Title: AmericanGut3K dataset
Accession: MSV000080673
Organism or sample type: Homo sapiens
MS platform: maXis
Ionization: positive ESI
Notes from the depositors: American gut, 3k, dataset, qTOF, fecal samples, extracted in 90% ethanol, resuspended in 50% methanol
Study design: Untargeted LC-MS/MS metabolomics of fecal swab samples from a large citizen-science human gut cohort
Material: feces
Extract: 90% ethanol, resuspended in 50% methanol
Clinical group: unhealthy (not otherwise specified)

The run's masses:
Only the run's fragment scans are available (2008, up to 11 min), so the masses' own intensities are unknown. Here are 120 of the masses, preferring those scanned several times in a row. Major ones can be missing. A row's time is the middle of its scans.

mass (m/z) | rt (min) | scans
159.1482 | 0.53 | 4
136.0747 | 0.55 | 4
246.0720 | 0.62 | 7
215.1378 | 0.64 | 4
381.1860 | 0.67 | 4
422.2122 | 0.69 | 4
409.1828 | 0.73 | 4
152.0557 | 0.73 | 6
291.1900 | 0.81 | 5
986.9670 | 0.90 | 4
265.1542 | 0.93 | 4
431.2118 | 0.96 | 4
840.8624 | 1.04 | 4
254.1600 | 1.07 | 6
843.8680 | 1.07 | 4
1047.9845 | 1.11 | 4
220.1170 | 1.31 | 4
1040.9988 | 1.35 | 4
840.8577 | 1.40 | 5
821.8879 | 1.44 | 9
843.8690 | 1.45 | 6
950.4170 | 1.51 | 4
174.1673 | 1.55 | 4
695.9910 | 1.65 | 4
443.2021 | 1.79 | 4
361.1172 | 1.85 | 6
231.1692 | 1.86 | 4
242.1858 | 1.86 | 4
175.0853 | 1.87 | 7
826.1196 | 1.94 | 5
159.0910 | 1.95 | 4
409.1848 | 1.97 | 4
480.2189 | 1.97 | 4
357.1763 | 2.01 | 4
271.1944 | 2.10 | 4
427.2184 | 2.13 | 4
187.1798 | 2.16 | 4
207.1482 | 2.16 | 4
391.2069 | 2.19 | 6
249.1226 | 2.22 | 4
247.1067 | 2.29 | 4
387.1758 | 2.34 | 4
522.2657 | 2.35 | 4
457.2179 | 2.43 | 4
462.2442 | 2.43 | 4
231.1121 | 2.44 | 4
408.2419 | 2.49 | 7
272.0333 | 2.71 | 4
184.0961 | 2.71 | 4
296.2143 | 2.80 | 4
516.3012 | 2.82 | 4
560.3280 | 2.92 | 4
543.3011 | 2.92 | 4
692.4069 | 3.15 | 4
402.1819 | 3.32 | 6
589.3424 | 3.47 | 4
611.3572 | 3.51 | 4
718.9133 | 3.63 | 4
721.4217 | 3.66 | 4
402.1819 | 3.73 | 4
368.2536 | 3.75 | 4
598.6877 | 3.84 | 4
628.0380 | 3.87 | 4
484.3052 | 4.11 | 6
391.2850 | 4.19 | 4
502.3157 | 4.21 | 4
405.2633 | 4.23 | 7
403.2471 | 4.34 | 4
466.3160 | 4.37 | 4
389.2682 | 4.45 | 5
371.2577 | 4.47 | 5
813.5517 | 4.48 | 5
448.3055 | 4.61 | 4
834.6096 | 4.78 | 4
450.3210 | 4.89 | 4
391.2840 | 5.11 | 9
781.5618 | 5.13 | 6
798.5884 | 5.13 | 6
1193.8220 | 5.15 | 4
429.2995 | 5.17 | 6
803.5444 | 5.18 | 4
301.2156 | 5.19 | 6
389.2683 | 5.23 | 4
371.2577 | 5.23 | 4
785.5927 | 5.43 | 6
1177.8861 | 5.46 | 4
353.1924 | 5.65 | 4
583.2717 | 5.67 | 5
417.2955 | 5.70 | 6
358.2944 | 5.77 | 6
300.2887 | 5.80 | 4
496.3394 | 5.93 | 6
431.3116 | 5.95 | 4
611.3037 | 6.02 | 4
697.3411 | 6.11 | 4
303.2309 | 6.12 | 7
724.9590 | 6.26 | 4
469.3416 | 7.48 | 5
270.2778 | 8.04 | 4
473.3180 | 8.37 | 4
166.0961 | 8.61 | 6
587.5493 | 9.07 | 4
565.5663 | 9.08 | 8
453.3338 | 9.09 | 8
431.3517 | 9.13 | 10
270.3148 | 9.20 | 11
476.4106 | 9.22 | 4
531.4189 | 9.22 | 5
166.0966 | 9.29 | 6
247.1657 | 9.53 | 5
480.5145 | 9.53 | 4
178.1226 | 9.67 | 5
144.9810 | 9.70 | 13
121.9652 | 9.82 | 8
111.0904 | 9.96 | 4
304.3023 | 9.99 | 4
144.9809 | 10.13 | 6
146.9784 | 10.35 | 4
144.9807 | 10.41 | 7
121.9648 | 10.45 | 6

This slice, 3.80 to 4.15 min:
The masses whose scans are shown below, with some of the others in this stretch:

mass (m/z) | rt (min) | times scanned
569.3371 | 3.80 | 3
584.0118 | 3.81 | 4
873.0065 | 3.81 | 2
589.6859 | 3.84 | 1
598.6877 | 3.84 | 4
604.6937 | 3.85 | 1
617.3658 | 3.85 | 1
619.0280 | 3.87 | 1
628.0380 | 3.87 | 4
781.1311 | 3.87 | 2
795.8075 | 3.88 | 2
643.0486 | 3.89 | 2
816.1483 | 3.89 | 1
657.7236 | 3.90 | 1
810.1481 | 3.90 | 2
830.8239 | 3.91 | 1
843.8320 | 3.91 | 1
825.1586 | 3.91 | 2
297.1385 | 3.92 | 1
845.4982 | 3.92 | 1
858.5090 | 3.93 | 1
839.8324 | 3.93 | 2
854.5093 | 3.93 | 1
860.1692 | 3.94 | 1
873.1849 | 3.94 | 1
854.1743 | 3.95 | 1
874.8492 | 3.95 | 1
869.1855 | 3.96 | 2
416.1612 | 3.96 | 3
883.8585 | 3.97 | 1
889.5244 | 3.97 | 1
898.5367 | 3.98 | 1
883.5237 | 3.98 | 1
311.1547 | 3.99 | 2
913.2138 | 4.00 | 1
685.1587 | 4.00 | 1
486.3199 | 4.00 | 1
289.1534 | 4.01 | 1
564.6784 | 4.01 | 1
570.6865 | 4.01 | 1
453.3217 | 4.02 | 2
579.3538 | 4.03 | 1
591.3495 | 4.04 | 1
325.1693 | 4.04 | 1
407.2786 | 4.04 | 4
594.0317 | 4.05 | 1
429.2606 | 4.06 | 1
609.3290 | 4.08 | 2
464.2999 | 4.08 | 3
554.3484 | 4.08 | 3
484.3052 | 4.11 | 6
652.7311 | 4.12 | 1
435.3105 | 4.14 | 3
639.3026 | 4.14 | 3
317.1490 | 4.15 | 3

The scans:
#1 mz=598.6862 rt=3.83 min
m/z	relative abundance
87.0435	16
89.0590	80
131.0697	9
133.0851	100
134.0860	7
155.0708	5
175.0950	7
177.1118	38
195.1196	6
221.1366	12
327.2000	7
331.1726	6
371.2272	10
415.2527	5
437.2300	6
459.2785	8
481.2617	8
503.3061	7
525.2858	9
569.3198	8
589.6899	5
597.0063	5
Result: By mass alone: 89.0590 C4H9O2+, 87.0435 C4H7O2+. Commonly read as 89.0590 (polyethylene glycol unit), though other structures fit.

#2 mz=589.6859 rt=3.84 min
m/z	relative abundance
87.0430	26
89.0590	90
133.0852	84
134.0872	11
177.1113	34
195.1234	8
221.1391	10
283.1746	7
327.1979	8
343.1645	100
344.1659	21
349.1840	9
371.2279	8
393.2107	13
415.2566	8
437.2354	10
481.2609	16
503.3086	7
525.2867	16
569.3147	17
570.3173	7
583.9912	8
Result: By mass alone: 89.0590 C4H9O2+, 87.0430 C4H7O2+. Commonly read as 89.0590 (polyethylene glycol unit), though other structures fit.

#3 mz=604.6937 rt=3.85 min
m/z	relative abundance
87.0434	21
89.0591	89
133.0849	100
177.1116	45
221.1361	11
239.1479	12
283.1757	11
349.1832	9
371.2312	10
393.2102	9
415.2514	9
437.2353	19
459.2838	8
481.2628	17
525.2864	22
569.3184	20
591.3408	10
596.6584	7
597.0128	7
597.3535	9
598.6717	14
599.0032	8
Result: By mass alone: 89.0591 C4H9O2+, 87.0434 C4H7O2+. Commonly read as 89.0591 (polyethylene glycol unit), though other structures fit.

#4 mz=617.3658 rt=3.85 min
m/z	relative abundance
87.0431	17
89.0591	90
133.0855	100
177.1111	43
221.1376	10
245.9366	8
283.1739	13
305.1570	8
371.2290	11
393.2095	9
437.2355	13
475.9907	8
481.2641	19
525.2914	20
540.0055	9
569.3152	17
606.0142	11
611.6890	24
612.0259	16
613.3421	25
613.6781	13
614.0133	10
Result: Best ion formula, uncertain: C28H57O14+. Another ion of the same compound would help confirm this.
Annotated peaks:
87.0431 C4H7O2+
89.0591 C4H9O2+
133.0855 C6H13O3+
177.1111 C8H17O4+
221.1376 C10H21O5+
283.1739 C12H27O7+
305.1570 C14H25O7+
371.2290 C16H35O9+
569.3152 C26H49O13+

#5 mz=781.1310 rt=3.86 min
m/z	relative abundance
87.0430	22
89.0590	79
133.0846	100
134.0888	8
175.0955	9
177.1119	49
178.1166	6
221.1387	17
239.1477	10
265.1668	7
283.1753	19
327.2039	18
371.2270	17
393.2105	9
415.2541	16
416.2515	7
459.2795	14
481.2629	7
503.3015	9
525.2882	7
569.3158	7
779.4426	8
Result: By mass alone: 89.0590 C4H9O2+, 87.0430 C4H7O2+. Commonly read as 89.0590 (polyethylene glycol unit), though other structures fit.

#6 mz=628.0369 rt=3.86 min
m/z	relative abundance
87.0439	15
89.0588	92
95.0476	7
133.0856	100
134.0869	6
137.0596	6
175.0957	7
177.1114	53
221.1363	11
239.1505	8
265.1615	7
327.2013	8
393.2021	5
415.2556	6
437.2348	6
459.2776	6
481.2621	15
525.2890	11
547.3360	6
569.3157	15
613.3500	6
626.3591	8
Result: By mass alone: 89.0588 C4H9O2+, 87.0439 C4H7O2+. Commonly read as 89.0588 (polyethylene glycol unit), though other structures fit.

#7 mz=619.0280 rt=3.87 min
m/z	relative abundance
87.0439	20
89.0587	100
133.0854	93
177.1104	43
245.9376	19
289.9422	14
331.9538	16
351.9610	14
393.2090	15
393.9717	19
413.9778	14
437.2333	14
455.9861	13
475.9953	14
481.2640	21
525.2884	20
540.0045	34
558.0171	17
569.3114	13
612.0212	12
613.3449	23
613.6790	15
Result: By mass alone: 89.0587 C4H9O2+, 87.0439 C4H7O2+. Commonly read as 89.0587 (polyethylene glycol unit), though other structures fit.

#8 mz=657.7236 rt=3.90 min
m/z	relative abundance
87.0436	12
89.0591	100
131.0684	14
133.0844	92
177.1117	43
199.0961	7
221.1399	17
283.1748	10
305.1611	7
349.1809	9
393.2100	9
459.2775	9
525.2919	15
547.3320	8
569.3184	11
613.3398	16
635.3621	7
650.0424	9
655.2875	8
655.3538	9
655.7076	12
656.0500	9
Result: By mass alone: 89.0591 C4H9O2+, 87.0436 C4H7O2+. Commonly read as 89.0591 (polyethylene glycol unit), though other structures fit.

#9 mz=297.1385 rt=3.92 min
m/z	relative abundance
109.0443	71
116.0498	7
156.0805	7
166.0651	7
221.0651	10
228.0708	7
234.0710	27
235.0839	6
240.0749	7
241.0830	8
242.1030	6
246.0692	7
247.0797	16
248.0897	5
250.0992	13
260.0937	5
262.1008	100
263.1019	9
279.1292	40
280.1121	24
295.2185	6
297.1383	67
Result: [M+H]+ of C18H17FN2O. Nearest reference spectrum Didesmethyl-citalopram, N#Cc1ccc2c(c1)COC2(CCCN)c1ccc(F)cc1; the fit is partial, so an isomer is as likely.
Annotated peaks:
109.0443 C7H6F+ (C11H12N2O lost)
234.0710 C16H9FN+
262.1008 C18H13FN+ (H2O + NH3 lost)
279.1292 C18H16FN2+ (H2O lost)
280.1121 C18H15FNO+ (NH3 lost)
297.1383 C18H18FN2O+ (precursor)

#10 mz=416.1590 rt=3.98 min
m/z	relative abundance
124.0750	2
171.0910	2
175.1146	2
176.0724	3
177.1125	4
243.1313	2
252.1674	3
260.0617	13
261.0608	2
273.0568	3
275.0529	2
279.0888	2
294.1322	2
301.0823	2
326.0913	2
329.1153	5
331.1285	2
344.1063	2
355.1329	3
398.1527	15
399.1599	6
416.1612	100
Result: Best ion formula, uncertain: C21H23FN3O5+. A better scan would help confirm this.
Annotated peaks:
176.0724 C7H11FNO3+
294.1322 C15H20NO5+ (C6H3FN2 lost)
326.0913 C17H13FN3O3+ (C4H10O2 lost)
329.1153 C19H18FO4+ (C2H5N3O lost)
398.1527 C21H21FN3O4+ (H2O lost)
416.1612 C21H23FN3O5+ (precursor)
Possible structures for C21H22FN3O5 [M+H]+ (probability):
COc1c(N2CC3CCC(=O)NC3C2)c(F)cc2c(=O)c(C(=O)O)cn(C3CC3)c12 0.25
COc1c(N2CC3CCNC(=O)C3C2)c(F)cc2c(=O)c(C(=O)O)cn(C3CC3)c12 0.06
COc1c(C2CC3CNCC3C(=O)N2)c(F)cc2c(=O)c(C(=O)O)cn(C3CC3)c12 0.03
something else 0.66

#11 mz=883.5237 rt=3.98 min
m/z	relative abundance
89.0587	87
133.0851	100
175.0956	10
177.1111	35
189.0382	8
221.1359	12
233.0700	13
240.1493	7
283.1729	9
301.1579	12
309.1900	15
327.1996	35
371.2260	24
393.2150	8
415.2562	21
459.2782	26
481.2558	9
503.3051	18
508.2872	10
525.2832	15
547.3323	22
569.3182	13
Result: By mass alone: 89.0587 C4H9O2+. Commonly read as 89.0587 (polyethylene glycol unit), though other structures fit.

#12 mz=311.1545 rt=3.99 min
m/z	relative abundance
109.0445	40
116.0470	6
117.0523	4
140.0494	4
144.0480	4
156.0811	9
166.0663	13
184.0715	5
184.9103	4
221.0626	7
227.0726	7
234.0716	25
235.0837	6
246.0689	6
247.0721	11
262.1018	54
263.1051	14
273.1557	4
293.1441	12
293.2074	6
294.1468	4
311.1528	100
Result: Tentatively N-desmethyl-citalopram, CNCCCC1(c2ccc(F)cc2)OCc2cc(C#N)ccc21 (C19H19FN2O, [M+H]+). Class: Benzene and substituted derivatives.
Annotated peaks:
109.0445 C7H6F+
116.0470 C8H6N+ (C11H14FNO lost)
166.0663 C9H9FNO+ (C10H11N lost)
234.0716 C16H9FN+
235.0837 C15H11N2O+ (C4H9F lost)
262.1018 C18H13FN+
293.1441 C19H18FN2+ (H2O lost)
311.1528 C19H20FN2O+ (precursor)
Possible structures for C19H19FN2O [M+H]+ (probability):
N-desmethyl-citalopram, CNCCCC1(c2ccc(F)cc2)OCc2cc(C#N)ccc21 0.52
[C-]#[N+]c1ccc2c(c1)COC2(CCCNC)c1ccc(F)cc1 0.09
CNCCCC1OC(c2ccc(F)cc2)c2ccc(C#N)cc21 0.04
something else 0.35

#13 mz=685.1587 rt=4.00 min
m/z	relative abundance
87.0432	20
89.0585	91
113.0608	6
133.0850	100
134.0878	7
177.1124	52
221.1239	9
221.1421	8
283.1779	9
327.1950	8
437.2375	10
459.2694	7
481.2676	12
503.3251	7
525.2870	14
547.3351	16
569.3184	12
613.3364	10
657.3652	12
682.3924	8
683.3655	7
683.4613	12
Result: By mass alone: 89.0585 C4H9O2+, 87.0432 C4H7O2+. Commonly read as 89.0585 (polyethylene glycol unit), though other structures fit.

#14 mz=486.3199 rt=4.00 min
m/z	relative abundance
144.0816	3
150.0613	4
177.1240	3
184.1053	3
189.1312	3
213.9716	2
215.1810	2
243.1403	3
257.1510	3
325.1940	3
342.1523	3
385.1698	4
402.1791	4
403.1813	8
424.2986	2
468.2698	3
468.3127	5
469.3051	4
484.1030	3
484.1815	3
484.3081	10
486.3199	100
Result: Best ion formula, uncertain: C29H44NO5+. A better scan would help confirm this.

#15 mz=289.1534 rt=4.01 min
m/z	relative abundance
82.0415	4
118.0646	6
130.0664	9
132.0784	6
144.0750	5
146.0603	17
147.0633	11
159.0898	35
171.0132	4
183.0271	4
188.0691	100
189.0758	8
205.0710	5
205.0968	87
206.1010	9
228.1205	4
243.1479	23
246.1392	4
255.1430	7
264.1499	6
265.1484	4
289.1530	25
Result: [M+H]+ of C16H20N2O3. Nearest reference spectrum Trp-C5:0, CCCCC(=O)NC(Cc1c[nH]c2ccccc12)C(=O)O; the fit is partial, so an isomer is as likely.
Annotated peaks:
118.0646 C8H8N+ (C8H13NO3 lost)
132.0784 C9H10N+ (C7H11NO3 lost)
146.0603 C9H8NO+ (C7H13NO2 lost)
159.0898 C10H11N2+ (C6H10O3 lost)
188.0691 C11H10NO2+ (C5H11NO lost)
205.0968 C11H13N2O2+ (C5H8O lost)
243.1479 C15H19N2O+ (CH2O2 lost)
289.1530 C16H21N2O3+ (precursor)

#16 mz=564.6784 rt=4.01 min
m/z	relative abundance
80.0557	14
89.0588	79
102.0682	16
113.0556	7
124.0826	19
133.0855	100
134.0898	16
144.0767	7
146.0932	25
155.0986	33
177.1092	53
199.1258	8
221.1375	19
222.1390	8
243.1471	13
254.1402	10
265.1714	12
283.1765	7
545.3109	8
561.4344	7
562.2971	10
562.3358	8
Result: By mass alone: 89.0588 C4H9O2+. Commonly read as 89.0588 (polyethylene glycol unit), though other structures fit.

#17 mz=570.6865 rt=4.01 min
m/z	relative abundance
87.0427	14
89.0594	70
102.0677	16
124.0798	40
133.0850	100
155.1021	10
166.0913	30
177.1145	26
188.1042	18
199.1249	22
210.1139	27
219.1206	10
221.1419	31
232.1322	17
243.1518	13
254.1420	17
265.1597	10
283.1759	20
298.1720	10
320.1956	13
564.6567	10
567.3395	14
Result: By mass alone: 89.0594 C4H9O2+, 87.0427 C4H7O2+. Commonly read as 89.0594 (polyethylene glycol unit), though other structures fit.

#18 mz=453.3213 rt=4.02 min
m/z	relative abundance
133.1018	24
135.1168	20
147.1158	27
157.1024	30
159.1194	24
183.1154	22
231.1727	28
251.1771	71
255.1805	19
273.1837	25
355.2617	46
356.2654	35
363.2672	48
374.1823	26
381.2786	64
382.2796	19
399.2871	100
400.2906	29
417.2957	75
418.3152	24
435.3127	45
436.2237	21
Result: Best ion formula, uncertain: C26H45O6+.
Annotated peaks:
133.1018 C10H13+
135.1168 C10H15+
147.1158 C11H15+
183.1154 C14H15+
231.1727 C16H23O+
355.2617 C24H35O2+
363.2672 C26H35O+
381.2786 C26H37O2+
399.2871 C26H39O3+ (3 H2O lost)
417.2957 C26H41O4+ (2 H2O lost)

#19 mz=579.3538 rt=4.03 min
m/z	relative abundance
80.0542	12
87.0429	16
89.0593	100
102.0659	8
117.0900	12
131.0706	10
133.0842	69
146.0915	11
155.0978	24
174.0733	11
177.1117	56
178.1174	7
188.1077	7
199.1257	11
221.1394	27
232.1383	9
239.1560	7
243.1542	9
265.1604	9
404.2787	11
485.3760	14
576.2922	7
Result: Best ion formula, uncertain: C32H51O9+. A better scan would help confirm this.
Annotated peaks:
87.0429 C4H7O2+
117.0900 C6H13O2+
131.0706 C6H11O3+
265.1604 C12H25O6+

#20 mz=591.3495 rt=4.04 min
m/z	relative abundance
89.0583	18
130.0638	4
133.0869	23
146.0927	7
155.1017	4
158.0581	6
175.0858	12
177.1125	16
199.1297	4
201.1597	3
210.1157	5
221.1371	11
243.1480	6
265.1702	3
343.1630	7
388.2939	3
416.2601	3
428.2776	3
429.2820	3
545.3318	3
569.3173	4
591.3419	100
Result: By mass alone: 89.0583 C4H9O2+. Commonly read as 89.0583 (polyethylene glycol unit), though other structures fit.

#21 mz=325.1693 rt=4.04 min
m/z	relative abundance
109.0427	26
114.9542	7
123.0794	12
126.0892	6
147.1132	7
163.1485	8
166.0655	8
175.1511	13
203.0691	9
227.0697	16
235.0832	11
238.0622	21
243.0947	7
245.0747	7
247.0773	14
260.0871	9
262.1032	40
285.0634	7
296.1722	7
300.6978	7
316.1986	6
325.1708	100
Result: Tentatively Citalopram, CN(C)CCCC1(c2ccc(F)cc2)OCc2cc(C#N)ccc21 (C20H21FN2O, [M+H]+).

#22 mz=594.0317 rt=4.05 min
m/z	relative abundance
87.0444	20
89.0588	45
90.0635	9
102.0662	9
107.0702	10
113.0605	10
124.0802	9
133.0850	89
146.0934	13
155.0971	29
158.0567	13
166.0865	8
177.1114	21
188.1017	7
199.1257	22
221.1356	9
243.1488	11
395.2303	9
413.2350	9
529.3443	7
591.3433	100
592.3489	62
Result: By mass alone: 113.0605 C6H9O2+, 89.0588 C4H9O2+, 87.0444 C4H7O2+. Commonly read as 89.0588 (polyethylene glycol unit), though other structures fit.

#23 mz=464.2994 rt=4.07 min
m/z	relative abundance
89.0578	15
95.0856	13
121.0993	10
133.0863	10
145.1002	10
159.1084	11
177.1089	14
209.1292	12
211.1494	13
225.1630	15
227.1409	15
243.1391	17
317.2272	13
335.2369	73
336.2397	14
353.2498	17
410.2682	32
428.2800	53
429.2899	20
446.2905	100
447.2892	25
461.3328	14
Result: Best ion formula, uncertain: C26H42NO6+. Class: Steroids and steroid derivatives.
Annotated peaks:
95.0856 C7H11+
121.0993 C9H13+
145.1002 C11H13+
209.1292 C16H17+
225.1630 C17H21+
227.1409 C16H19O+
335.2369 C24H31O+
410.2682 C26H36NO3+ (3 H2O lost)
428.2800 C26H38NO4+ (2 H2O lost)
446.2905 C26H40NO5+ (H2O lost)
Possible structures for C26H41NO6 [M+H]+ (probability):
7-oxo-glycodeoxycholate, CC(CCC(=O)NCC(=O)O)C1CCC2C3C(=O)CC4CC(O)CCC4(C)C3CC(O)C12C 0.39
something else 0.61

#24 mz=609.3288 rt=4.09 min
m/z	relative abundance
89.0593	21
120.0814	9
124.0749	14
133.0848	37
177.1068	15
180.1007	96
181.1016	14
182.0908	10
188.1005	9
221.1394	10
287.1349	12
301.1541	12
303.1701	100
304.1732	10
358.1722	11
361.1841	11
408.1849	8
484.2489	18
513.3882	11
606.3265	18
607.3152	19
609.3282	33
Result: Best ion formula, uncertain: C33H45N4O7+.
Annotated peaks:
120.0814 C8H10N+
124.0749 C7H10NO+
180.1007 C10H14NO2+
182.0908 C8H12N3O2+
188.1005 C7H14N3O3+
358.1722 C19H24N3O4+
361.1841 C18H25N4O4+
484.2489 C31H34NO4+
609.3282 C33H45N4O7+ (precursor)

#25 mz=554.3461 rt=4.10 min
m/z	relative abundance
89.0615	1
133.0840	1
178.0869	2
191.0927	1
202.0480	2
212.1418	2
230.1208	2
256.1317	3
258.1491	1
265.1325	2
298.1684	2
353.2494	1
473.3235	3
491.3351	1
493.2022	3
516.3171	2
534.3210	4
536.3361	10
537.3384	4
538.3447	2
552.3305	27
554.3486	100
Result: Candidate ion formulas, none certain: C26H53NO9P+, score 0.59. Top candidate: [M+H]+ of C26H52NO9P. Assuming C26H53NO9P+: fragment formulas: 536.3361 C26H51NO8P+, 258.1491 C16H20NO2+, 178.0869 C10H12NO2+, 133.0840 C6H13O3+. Neutral losses: H2O to 536.3361.

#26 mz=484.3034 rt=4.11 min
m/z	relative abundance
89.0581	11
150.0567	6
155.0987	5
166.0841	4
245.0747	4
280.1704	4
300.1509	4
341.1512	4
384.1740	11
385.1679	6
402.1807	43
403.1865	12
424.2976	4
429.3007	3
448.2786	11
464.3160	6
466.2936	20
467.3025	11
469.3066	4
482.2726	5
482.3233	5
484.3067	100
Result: Best ion formula, uncertain: C29H42NO5+. A better scan would help confirm this.

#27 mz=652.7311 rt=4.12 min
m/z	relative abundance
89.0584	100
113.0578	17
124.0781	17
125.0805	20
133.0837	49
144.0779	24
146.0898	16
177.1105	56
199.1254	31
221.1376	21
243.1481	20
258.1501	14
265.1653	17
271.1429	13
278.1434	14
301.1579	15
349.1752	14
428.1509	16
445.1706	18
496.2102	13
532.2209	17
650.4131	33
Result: By mass alone: 146.0898 C5H12N3O2+, 89.0584 C4H9O2+. Commonly read as 89.0584 (polyethylene glycol unit), though other structures fit.

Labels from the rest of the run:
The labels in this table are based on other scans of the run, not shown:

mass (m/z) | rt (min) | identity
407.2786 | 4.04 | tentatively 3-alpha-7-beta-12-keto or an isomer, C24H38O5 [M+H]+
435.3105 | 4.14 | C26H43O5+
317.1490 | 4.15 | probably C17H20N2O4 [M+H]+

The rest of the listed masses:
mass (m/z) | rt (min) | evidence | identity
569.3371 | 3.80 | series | likely a PEG-type polymer or detergent, one of a series with steps of C2H4O
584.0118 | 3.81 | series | likely a PEG-type polymer or detergent, one of a series with steps of C2H4O
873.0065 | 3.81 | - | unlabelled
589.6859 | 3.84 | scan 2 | unlabelled
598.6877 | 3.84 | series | likely a PEG-type polymer or detergent, one of a series with steps of C2H4O
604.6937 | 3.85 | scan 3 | unlabelled
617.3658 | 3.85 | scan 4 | tentatively C28H57O14+
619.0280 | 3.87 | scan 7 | unlabelled
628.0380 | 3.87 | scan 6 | unlabelled
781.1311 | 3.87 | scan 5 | unlabelled
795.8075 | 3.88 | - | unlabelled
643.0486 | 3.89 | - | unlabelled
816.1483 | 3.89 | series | likely a PEG-type polymer or detergent, one of a series with steps of C2H4O
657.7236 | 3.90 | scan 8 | unlabelled
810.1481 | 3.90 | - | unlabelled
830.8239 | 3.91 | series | likely a PEG-type polymer or detergent, one of a series with steps of C2H4O
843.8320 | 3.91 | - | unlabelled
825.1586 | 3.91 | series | likely a PEG-type polymer or detergent, one of a series with steps of C2H4O
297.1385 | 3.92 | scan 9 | tentatively Didesmethyl-citalopram or an isomer, C18H17FN2O [M+H]+
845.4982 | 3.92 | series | likely a PEG-type polymer or detergent, one of a series with steps of C2H4O
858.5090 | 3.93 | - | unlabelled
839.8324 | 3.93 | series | likely a PEG-type polymer or detergent, one of a series with steps of C2H4O
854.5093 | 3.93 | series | likely a PEG-type polymer or detergent, one of a series with steps of C2H4O
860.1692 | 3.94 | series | likely a PEG-type polymer or detergent, one of a series with steps of C2H4O
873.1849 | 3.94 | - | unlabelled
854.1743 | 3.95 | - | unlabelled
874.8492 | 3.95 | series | likely a PEG-type polymer or detergent, one of a series with steps of C2H4O
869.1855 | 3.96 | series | likely a PEG-type polymer or detergent, one of a series with steps of C2H4O
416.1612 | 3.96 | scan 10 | tentatively C21H23FN3O5+
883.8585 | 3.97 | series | likely a PEG-type polymer or detergent, one of a series with steps of C2H4O
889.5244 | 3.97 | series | likely a PEG-type polymer or detergent, one of a series with steps of C2H4O
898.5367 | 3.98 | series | likely a PEG-type polymer or detergent, one of a series with steps of C2H4O
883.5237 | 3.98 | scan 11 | unlabelled
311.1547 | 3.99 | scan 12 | tentatively N-desmethyl-citalopram, C19H19FN2O [M+H]+
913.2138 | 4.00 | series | likely a PEG-type polymer or detergent, one of a series with steps of C2H4O
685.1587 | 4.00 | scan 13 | unlabelled
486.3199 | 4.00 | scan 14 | tentatively C29H44NO5+
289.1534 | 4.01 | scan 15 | tentatively Trp-C5:0 or an isomer, C16H20N2O3 [M+H]+
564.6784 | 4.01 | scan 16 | unlabelled
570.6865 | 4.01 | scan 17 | unlabelled
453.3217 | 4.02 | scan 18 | tentatively C26H45O6+
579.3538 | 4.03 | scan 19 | tentatively C32H51O9+
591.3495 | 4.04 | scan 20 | unlabelled
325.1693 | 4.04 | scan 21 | tentatively Citalopram, C20H21FN2O [M+H]+
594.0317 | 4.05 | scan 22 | unlabelled
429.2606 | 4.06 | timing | probably [M+Na]+ of the molecule that gives 407.2786 (tentatively 3-alpha-7-beta-12-keto or an isomer)
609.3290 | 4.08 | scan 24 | tentatively C33H45N4O7+
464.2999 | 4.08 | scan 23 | tentatively C26H42NO6+
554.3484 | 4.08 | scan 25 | unlabelled
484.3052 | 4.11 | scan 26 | tentatively C29H42NO5+
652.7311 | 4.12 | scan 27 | unlabelled
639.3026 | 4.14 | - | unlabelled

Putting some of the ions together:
- At 4.04 min, 2 masses probably come from one molecule, tentatively 3-alpha-7-beta-12-keto or an isomer (C24H38O5): 407.2786 [M+H]+ and 429.2606 [M+Na]+.